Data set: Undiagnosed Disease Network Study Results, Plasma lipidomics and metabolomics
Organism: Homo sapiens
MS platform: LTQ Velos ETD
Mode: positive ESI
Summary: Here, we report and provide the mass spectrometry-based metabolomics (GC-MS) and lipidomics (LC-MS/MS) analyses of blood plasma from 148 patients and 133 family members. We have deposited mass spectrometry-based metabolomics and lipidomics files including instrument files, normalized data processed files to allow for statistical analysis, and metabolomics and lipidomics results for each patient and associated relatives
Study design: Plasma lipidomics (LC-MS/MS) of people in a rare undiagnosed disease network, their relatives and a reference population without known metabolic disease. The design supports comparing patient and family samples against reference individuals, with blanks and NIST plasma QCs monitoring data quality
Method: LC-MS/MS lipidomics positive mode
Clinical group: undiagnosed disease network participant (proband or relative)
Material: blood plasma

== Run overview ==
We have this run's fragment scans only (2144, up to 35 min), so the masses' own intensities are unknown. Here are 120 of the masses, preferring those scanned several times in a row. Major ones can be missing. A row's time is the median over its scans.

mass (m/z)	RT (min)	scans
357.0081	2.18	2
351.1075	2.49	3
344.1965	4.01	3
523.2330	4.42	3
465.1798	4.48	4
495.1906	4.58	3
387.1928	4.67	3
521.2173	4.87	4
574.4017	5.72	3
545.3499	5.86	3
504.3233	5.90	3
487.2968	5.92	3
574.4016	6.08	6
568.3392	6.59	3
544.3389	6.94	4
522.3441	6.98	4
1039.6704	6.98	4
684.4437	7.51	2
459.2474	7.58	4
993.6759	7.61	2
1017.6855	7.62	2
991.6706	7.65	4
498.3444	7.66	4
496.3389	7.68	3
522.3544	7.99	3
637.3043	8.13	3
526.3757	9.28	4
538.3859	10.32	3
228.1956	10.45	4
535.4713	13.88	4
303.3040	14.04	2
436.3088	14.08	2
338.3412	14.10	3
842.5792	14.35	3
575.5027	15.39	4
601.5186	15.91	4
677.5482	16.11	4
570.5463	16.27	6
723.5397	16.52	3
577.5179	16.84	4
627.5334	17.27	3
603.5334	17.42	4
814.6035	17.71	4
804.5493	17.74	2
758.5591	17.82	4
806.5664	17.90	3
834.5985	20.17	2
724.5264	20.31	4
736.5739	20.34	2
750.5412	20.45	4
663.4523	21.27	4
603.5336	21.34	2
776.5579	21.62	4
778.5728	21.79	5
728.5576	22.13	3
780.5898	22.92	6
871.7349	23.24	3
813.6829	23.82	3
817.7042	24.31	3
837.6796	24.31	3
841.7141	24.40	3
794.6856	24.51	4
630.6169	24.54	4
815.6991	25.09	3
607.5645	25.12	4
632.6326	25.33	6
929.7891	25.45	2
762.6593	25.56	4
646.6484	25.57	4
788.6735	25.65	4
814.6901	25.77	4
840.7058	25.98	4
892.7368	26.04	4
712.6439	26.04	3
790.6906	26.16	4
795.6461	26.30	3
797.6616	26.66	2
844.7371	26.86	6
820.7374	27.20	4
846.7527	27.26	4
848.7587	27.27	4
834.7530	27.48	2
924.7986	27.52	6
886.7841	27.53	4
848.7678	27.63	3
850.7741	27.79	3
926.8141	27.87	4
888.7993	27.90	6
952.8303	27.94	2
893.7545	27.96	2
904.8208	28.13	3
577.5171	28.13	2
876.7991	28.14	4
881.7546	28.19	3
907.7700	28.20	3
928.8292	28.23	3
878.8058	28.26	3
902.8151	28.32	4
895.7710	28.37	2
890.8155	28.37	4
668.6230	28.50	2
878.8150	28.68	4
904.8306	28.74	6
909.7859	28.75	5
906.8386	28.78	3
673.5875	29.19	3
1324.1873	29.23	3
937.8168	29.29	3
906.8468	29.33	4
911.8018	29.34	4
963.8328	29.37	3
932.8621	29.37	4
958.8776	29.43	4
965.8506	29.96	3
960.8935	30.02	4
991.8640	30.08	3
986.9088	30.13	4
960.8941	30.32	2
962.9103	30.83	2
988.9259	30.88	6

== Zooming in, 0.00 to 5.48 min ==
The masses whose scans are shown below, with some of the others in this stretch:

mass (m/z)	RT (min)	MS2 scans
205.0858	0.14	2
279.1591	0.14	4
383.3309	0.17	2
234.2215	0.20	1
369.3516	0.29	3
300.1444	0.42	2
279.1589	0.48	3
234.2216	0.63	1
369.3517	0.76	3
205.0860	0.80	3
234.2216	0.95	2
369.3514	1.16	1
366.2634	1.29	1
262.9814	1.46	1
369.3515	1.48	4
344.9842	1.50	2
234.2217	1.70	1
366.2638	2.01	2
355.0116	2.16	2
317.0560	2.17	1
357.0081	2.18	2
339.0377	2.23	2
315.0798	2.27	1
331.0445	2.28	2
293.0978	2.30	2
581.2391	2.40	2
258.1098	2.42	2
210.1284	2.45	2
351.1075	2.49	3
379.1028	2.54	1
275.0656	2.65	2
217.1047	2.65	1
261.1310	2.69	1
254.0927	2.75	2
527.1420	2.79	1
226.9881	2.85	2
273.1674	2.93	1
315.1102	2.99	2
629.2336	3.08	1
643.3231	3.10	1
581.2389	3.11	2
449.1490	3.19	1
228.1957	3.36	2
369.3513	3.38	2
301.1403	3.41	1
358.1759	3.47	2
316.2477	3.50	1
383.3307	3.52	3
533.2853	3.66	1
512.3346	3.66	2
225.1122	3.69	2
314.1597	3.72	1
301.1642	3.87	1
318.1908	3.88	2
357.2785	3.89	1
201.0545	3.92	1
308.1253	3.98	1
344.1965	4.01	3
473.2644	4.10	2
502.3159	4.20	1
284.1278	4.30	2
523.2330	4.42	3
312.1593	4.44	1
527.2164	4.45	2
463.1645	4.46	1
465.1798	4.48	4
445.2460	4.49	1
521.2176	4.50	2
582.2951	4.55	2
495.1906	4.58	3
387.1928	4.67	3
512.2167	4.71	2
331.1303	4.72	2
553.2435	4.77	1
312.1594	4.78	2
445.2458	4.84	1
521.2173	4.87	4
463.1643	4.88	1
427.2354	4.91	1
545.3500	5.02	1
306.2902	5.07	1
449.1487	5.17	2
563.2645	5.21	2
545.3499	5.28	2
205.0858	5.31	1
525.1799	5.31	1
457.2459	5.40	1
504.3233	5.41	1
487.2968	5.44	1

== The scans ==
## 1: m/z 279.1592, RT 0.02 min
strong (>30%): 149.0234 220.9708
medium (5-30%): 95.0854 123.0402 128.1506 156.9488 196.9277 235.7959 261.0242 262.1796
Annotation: C16H23O4+; most likely C16H22O4 as [M+H]+. No structure assigned. Likely class: Benzene and substituted derivatives. This scan alone may not settle the call.
Peaks:
  95.0854 C7H11+
  149.0234 C8H5O3+

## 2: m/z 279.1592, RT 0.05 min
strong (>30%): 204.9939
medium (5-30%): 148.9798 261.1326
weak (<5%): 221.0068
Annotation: Best ion formula, uncertain: C16H23O4+. This scan alone may not settle the call. Much of the strong signal is not assigned to this ion.

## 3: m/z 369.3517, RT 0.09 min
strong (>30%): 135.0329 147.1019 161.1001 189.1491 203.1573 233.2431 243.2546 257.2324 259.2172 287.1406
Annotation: Best ion formula, uncertain: C27H45+. This scan alone may not settle the call. Much of the strong signal is not assigned to this ion.

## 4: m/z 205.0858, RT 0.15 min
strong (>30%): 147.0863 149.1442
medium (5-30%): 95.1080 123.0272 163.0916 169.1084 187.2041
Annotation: Likely inorganic or metal-containing ion. This scan alone may not settle the call.

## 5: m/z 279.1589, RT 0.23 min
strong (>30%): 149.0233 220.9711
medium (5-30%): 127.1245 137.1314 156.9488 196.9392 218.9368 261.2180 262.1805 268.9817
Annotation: C16H23O4+; most likely C16H22O4 as [M+H]+. No structure assigned. Likely class: Benzene and substituted derivatives. This scan alone may not settle the call.
Peaks:
  149.0233 C8H5O3+

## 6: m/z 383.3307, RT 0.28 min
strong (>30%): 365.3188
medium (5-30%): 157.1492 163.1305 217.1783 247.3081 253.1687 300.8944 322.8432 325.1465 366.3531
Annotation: Best ion formula, uncertain: C27H43O+.
Peaks:
  365.3188 C27H41+

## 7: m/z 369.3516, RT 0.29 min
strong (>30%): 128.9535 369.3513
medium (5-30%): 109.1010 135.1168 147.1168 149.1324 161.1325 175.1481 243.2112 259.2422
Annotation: Tentatively Cholesterol, CC(C)CCCC(C)C1CCC2C3CC=C4CC(O)CCC4(C)C3CCC12C (C27H46O, [M+H-H2O]+). Likely class: Steroids and steroid derivatives.
Peaks:
  109.1010 C8H13+
  135.1168 C10H15+
  147.1168 C11H15+
  149.1324 C11H17+
  161.1325 C12H17+
  175.1481 C13H19+
  243.2112 C18H27+
  259.2422 C19H31+
  369.3513 C27H45+ precursor
Chance of each structure for C27H46O [M+H-H2O]+:
  Cholesterol, CC(C)CCCC(C)C1CCC2C3CC=C4CC(O)CCC4(C)C3CCC12C: 0.59
  other: 0.41

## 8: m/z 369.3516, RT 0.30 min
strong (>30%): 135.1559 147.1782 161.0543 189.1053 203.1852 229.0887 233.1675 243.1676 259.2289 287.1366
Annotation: The ion is C27H45+. This scan alone may not settle the call. Much of the strong signal is not assigned to this ion.

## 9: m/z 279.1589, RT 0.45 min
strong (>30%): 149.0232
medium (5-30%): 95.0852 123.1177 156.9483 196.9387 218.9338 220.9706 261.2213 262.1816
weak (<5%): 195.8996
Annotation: C16H23O4+; most likely C16H22O4 as [M+H]+. No structure assigned. Likely class: Benzene and substituted derivatives. This scan alone may not settle the call.
Peaks:
  95.0852 C7H11+
  123.1177 C9H15+
  149.0232 C8H5O3+

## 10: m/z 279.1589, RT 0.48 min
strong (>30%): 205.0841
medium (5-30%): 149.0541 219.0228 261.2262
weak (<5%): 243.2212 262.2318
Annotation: The ion is C16H23O4+. This scan alone may not settle the call.

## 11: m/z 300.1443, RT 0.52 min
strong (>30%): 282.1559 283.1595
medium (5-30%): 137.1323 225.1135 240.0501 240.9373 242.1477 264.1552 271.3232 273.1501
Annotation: Precursor loses C2H5NO2 to 225.1135. By mass alone: 137.1323 C10H17+. No formula scored well. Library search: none.

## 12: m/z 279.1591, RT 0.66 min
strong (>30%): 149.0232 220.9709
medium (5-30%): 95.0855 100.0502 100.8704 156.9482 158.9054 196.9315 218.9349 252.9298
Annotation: C16H23O4+; most likely C16H22O4 as [M+H]+. No structure assigned. Likely class: Benzene and substituted derivatives. This scan alone may not settle the call.
Peaks:
  95.0855 C7H11+
  149.0232 C8H5O3+

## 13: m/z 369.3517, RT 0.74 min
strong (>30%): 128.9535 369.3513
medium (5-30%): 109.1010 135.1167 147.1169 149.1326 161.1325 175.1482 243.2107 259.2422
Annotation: Tentatively Cholesterol, CC(C)CCCC(C)C1CCC2C3CC=C4CC(O)CCC4(C)C3CCC12C (C27H46O, [M+H-H2O]+). Likely class: Steroids and steroid derivatives.
Peaks:
  109.1010 C8H13+
  135.1167 C10H15+
  147.1169 C11H15+
  149.1326 C11H17+
  161.1325 C12H17+
  175.1482 C13H19+
  243.2107 C18H27+
  259.2422 C19H31+
  369.3513 C27H45+ precursor
Chance of each structure for C27H46O [M+H-H2O]+:
  Cholesterol, CC(C)CCCC(C)C1CCC2C3CC=C4CC(O)CCC4(C)C3CCC12C: 0.59
  other: 0.41

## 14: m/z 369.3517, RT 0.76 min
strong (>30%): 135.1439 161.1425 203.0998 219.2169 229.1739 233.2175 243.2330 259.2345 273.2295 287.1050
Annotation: The ion is C27H45+. This scan alone may not settle the call. Much of the strong signal is not assigned to this ion.

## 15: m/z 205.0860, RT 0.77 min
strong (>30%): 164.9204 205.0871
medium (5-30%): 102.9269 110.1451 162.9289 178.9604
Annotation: Likely inorganic or metal-containing ion. This scan alone may not settle the call.

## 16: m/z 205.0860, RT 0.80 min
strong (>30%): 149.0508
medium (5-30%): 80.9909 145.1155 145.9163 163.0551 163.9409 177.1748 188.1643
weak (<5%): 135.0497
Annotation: Best ion formula, uncertain: C12H13O3+. This scan alone may not settle the call. Much of the strong signal is not assigned to this ion.

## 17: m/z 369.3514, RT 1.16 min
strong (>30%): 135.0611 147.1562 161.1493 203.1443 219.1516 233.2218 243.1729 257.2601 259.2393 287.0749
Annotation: The ion is C27H45+. This scan alone may not settle the call. Much of the strong signal is not assigned to this ion.

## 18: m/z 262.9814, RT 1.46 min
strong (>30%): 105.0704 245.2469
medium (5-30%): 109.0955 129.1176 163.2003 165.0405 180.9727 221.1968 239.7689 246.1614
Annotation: No formula scored well. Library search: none.

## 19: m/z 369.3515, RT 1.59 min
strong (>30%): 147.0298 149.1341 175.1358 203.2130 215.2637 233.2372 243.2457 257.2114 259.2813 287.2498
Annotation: The ion is C27H45+. This scan alone may not settle the call. Much of the strong signal is not assigned to this ion.

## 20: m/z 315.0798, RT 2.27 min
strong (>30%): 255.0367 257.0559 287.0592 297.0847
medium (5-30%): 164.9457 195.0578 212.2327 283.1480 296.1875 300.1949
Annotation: The ion is C10H16N2NaO8+. Another ion of the same compound would help confirm this.

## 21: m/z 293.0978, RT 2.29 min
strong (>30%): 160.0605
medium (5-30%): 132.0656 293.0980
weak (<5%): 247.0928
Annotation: C10H16N2O8, seen as [M+H]+; assigned to EDTA, O=C(O)CN(CCN(CC(=O)O)CC(=O)O)CC(=O)O. Likely class: Carboxylic acids and derivatives.
Peaks:
  132.0656 C5H10NO3+
  160.0605 C6H10NO4+
  247.0928 C9H15N2O6+
  293.0980 C10H17N2O8+ precursor
Chance of each structure for C10H16N2O8 [M+H]+:
  EDTA, O=C(O)CN(CCN(CC(=O)O)CC(=O)O)CC(=O)O: 0.94
  other: 0.06

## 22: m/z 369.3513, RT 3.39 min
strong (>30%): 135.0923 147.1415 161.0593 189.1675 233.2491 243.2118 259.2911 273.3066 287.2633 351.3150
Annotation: The ion is C27H45+. This scan alone may not settle the call. Much of the strong signal is not assigned to this ion.

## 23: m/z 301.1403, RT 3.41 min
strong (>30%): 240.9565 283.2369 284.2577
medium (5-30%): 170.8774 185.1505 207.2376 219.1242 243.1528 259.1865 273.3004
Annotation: Best ion formula, uncertain: C16H22NaO4+. Another ion of the same compound would help confirm this. Much of the strong signal is not assigned to this ion.

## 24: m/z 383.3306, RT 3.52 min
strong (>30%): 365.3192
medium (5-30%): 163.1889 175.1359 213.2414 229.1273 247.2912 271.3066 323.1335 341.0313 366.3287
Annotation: Best ion formula, uncertain: C27H43O+.
Peaks:
  365.3192 C27H41+
  366.3287 C27H42+•

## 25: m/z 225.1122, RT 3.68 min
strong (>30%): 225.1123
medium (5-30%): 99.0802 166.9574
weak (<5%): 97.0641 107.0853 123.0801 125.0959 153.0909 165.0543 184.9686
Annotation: The ion is C12H17O4+. This scan alone may not settle the call.

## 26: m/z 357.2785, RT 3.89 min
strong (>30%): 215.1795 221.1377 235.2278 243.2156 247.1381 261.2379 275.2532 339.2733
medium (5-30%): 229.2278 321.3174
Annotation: Best ion formula, uncertain: C24H37O2+. Much of the strong signal is not assigned to this ion.

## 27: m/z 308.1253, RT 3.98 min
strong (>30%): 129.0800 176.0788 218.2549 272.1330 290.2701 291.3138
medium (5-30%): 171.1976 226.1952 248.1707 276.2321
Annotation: Best ion formula, uncertain: C17H19NNaO3+. Another ion of the same compound would help confirm this. Much of the strong signal is not assigned to this ion.

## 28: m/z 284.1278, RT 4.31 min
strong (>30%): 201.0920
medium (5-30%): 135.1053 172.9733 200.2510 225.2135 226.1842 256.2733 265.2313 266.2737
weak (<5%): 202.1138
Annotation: Best ion formula, uncertain: C17H18NO3+.

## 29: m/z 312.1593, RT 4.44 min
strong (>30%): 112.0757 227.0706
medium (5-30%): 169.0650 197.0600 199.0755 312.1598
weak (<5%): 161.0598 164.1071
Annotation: [M+H]+ of C19H21NO3, probably Piperettine, O=C(C=CC=CC=Cc1ccc2c(c1)OCO2)N1CCCCC1. Likely class: Benzodioxoles.
Peaks:
  112.0757 C6H10NO+
  161.0598 C10H9O2+
  169.0650 C12H9O+
  197.0600 C13H9O2+
  199.0755 C13H11O2+
  227.0706 C14H11O3+
  312.1598 C19H22NO3+ precursor
Chance of each structure for C19H21NO3 [M+H]+:
  Piperettine, O=C(C=CC=CC=Cc1ccc2c(c1)OCO2)N1CCCCC1: 0.71
  other: 0.29

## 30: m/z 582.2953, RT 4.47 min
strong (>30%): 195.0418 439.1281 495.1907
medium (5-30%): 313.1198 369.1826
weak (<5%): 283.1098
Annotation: Candidate ion formulas, none certain: C26H50NO9P2+, score 0.14. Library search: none.

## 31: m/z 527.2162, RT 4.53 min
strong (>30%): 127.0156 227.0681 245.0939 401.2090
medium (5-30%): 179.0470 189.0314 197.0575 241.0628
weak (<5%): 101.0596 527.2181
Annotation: C22H41O10P2+; most likely C22H40O10P2 as [M+H]+. No structure assigned.
Peaks:
  101.0596 C5H9O2+
  127.0156 C2H8O4P+
  179.0470 C6H12O4P+
  189.0314 C7H10O4P+
  197.0575 C6H14O5P+
  227.0681 C7H16O6P+
  241.0628 C11H14O4P+
  245.0939 C11H18O4P+
  401.2090 C20H34O6P+
  527.2181 C22H41O10P2+ precursor
Chance of each structure for C22H40O10P2 [M+H]+:
  COP(=O)(OC)OCC(CO)(CO)COP(=O)(OC)Oc1ccc(C(C)(C)C)cc1C(C)(C)C (in silico): 0.14
  other: 0.86

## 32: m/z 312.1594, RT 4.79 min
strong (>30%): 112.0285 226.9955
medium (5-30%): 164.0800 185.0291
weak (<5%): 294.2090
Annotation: The ion is C19H22NO3+. This scan alone may not settle the call. Much of the strong signal is not assigned to this ion.

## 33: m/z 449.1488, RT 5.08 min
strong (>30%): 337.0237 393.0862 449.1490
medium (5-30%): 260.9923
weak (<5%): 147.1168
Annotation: Precursor loses C4H8 to 393.0862. Candidate ion formulas, none certain: C19H31O8P2+, score 0.16. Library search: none.

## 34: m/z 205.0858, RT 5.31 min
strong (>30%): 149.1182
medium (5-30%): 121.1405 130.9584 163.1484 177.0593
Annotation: Best ion formula, uncertain: C12H13O3+. This scan alone may not settle the call. Much of the strong signal is not assigned to this ion.

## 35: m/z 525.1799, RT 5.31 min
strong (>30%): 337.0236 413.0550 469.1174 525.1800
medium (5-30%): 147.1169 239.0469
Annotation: Best ion formula, uncertain: C25H35O8P2+.
Peaks:
  147.1169 C11H15+
  239.0469 C11H12O4P+
  337.0236 C11H15O8P2+
  413.0550 C17H19O8P2+
  469.1174 C21H27O8P2+
  525.1800 C25H35O8P2+ precursor
Chance of each structure for C25H34O8P2 [M+H]+:
  CC(C)(C)c1ccc(OP2(=O)OCC3(COP(=O)(Oc4ccccc4)OC3)CO2)c(C(C)(C)C)c1 (in silico): 0.13
  other: 0.87

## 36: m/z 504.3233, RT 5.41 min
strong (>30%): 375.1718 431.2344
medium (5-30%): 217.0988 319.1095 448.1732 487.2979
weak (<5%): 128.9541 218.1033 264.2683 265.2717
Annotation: Best ion formula, uncertain: C29H47NO4P+.
Peaks:
  217.0988 C10H18O3P+
  319.1095 C17H20O4P+
  375.1718 C21H28O4P+
  431.2344 C25H36O4P+
  487.2979 C29H44O4P+
Chance of each structure for C29H43O4P [M+NH4]+:
  CC(C)(C)c1cc2c(c(C(C)(C)C)c1)OP(=O)(O)Oc1c(cc(C(C)(C)C)cc1C(C)(C)C)C2: 0.47
  other: 0.53

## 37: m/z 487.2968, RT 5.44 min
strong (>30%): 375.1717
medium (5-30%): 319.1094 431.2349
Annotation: Tentatively CC(C)(C)c1cc2c(c(C(C)(C)C)c1)OP(=O)(O)Oc1c(cc(C(C)(C)C)cc1C(C)(C)C)C2 (C29H43O4P, [M+H]+).
Peaks:
  319.1094 C17H20O4P+
  375.1717 C21H28O4P+
  431.2349 C25H36O4P+
Chance of each structure for C29H43O4P [M+H]+:
  CC(C)(C)c1cc2c(c(C(C)(C)C)c1)OP(=O)(O)Oc1c(cc(C(C)(C)C)cc1C(C)(C)C)C2: 0.52
  CC(C)(C)c1ccc2c(C(C)(C)C)c1Cc1c(C(C)(C)C)ccc(c1C(C)(C)C)OP(=O)(O)O2: 0.04
  COP1(=O)Oc2c(cc(C(C)(C)C)cc2C(C)(C)C)-c2cc(C(C)(C)C)cc(C(C)(C)C)c2O1: 0.04
  CC(C)(C)c1cc2c(c(C(C)(C)C)c1)Cc1c(cc(C(C)(C)C)cc1C(C)(C)C)OP(=O)(O)O2: 0.04
  other: 0.36

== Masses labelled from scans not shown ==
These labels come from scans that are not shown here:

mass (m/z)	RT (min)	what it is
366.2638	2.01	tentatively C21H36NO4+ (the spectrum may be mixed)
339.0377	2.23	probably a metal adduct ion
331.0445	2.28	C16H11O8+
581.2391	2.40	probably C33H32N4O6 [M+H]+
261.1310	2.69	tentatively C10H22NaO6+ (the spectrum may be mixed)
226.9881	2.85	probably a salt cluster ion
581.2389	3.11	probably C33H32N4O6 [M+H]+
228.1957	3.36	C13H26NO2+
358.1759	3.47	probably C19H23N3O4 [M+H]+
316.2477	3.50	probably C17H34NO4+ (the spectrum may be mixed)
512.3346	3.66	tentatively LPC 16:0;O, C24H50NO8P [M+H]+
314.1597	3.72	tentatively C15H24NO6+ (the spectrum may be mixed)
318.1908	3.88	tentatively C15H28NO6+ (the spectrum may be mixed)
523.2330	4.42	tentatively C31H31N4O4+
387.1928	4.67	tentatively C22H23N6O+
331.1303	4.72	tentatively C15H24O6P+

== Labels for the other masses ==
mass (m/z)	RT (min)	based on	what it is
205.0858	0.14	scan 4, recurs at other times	probably an inorganic or metal-containing ion (perhaps background, or a peak's tail)
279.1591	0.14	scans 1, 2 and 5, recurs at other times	probably C16H22O4 [M+H]+ (perhaps background, or a peak's tail)
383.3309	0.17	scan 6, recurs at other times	tentatively C27H43O+ (perhaps background, or a peak's tail)
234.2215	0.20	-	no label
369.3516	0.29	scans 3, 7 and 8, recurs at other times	tentatively Cholesterol, C27H46O [M+H-H2O]+ (perhaps background, or a peak's tail)
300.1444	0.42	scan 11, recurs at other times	no label (perhaps background, or a peak's tail)
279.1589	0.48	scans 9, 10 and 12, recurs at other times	probably C16H22O4 [M+H]+ (perhaps background, or a peak's tail)
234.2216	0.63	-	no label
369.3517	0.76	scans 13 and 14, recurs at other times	tentatively Cholesterol, C27H46O [M+H-H2O]+ (perhaps background, or a peak's tail)
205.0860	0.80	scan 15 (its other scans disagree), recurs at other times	probably an inorganic or metal-containing ion (perhaps background, or a peak's tail)
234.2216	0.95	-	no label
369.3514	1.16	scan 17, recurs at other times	probably C27H45+ (the spectrum may be mixed) (perhaps background, or a peak's tail)
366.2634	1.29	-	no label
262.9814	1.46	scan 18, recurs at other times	no label (perhaps background, or a peak's tail)
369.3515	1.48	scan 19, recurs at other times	probably C27H45+ (the spectrum may be mixed) (perhaps background, or a peak's tail)
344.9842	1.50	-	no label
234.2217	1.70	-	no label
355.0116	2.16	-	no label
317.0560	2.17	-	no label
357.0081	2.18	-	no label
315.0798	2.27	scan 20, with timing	probably [M+Na]+ of the molecule that gives 293.0978 (EDTA), usually a lab contaminant
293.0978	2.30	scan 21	EDTA, C10H16N2O8 [M+H]+, usually a lab contaminant
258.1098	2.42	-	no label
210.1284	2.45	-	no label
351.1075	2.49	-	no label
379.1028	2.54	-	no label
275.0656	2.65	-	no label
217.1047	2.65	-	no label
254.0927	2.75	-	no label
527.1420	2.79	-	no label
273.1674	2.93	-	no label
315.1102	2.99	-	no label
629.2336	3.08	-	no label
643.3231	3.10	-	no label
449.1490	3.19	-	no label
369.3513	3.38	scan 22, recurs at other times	probably C27H45+ (the spectrum may be mixed) (perhaps background, or a peak's tail)
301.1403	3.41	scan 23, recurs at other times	tentatively C16H22NaO4+ (the spectrum may be mixed) (perhaps background, or a peak's tail)
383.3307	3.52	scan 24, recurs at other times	tentatively C27H43O+ (perhaps background, or a peak's tail)
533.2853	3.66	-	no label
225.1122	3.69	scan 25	probably C12H17O4+
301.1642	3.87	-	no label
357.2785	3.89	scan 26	tentatively C24H37O2+ (the spectrum may be mixed)
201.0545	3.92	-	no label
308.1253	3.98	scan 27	tentatively C17H19NNaO3+ (the spectrum may be mixed)
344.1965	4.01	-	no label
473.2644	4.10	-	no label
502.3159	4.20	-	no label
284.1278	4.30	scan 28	tentatively C17H18NO3+
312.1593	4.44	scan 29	likely Piperettine, C19H21NO3 [M+H]+
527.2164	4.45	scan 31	probably C22H40O10P2 [M+H]+
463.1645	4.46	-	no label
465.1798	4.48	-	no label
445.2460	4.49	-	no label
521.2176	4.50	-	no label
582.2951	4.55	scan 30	no label
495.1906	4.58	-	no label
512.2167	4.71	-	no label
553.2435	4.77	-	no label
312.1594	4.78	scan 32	probably C19H22NO3+ (the spectrum may be mixed)
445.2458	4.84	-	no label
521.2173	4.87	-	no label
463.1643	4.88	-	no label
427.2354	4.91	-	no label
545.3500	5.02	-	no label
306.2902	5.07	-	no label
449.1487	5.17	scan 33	no label
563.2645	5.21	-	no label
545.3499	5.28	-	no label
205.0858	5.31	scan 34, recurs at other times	tentatively C12H13O3+ (the spectrum may be mixed) (perhaps background, or a peak's tail)
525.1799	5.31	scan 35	tentatively C25H35O8P2+
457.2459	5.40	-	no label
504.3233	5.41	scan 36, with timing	probably [M+NH4]+ of the molecule that gives 487.2968 (C29H43O4P), usually a lab contaminant
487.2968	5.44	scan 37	tentatively CC(C)(C)c1cc2c(c(C(C)(C)C)c1)OP(=O)(O)Oc1c(cc(C(C)(C)C)cc1C(C)(C)C)C2, C29H43O4P [M+H]+, usually a lab contaminant

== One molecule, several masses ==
- At 2.30 min, 2 masses probably come from one molecule, EDTA (C10H16N2O8), usually a lab contaminant: 293.0978 [M+H]+ and 315.0798 [M+Na]+.
- At 5.44 min, 2 masses probably come from one molecule, tentatively CC(C)(C)c1cc2c(c(C(C)(C)C)c1)OP(=O)(O)Oc1c(cc(C(C)(C)C)cc1C(C)(C)C)C2 (C29H43O4P), usually a lab contaminant: 487.2968 [M+H]+ and 504.3233 [M+NH4]+.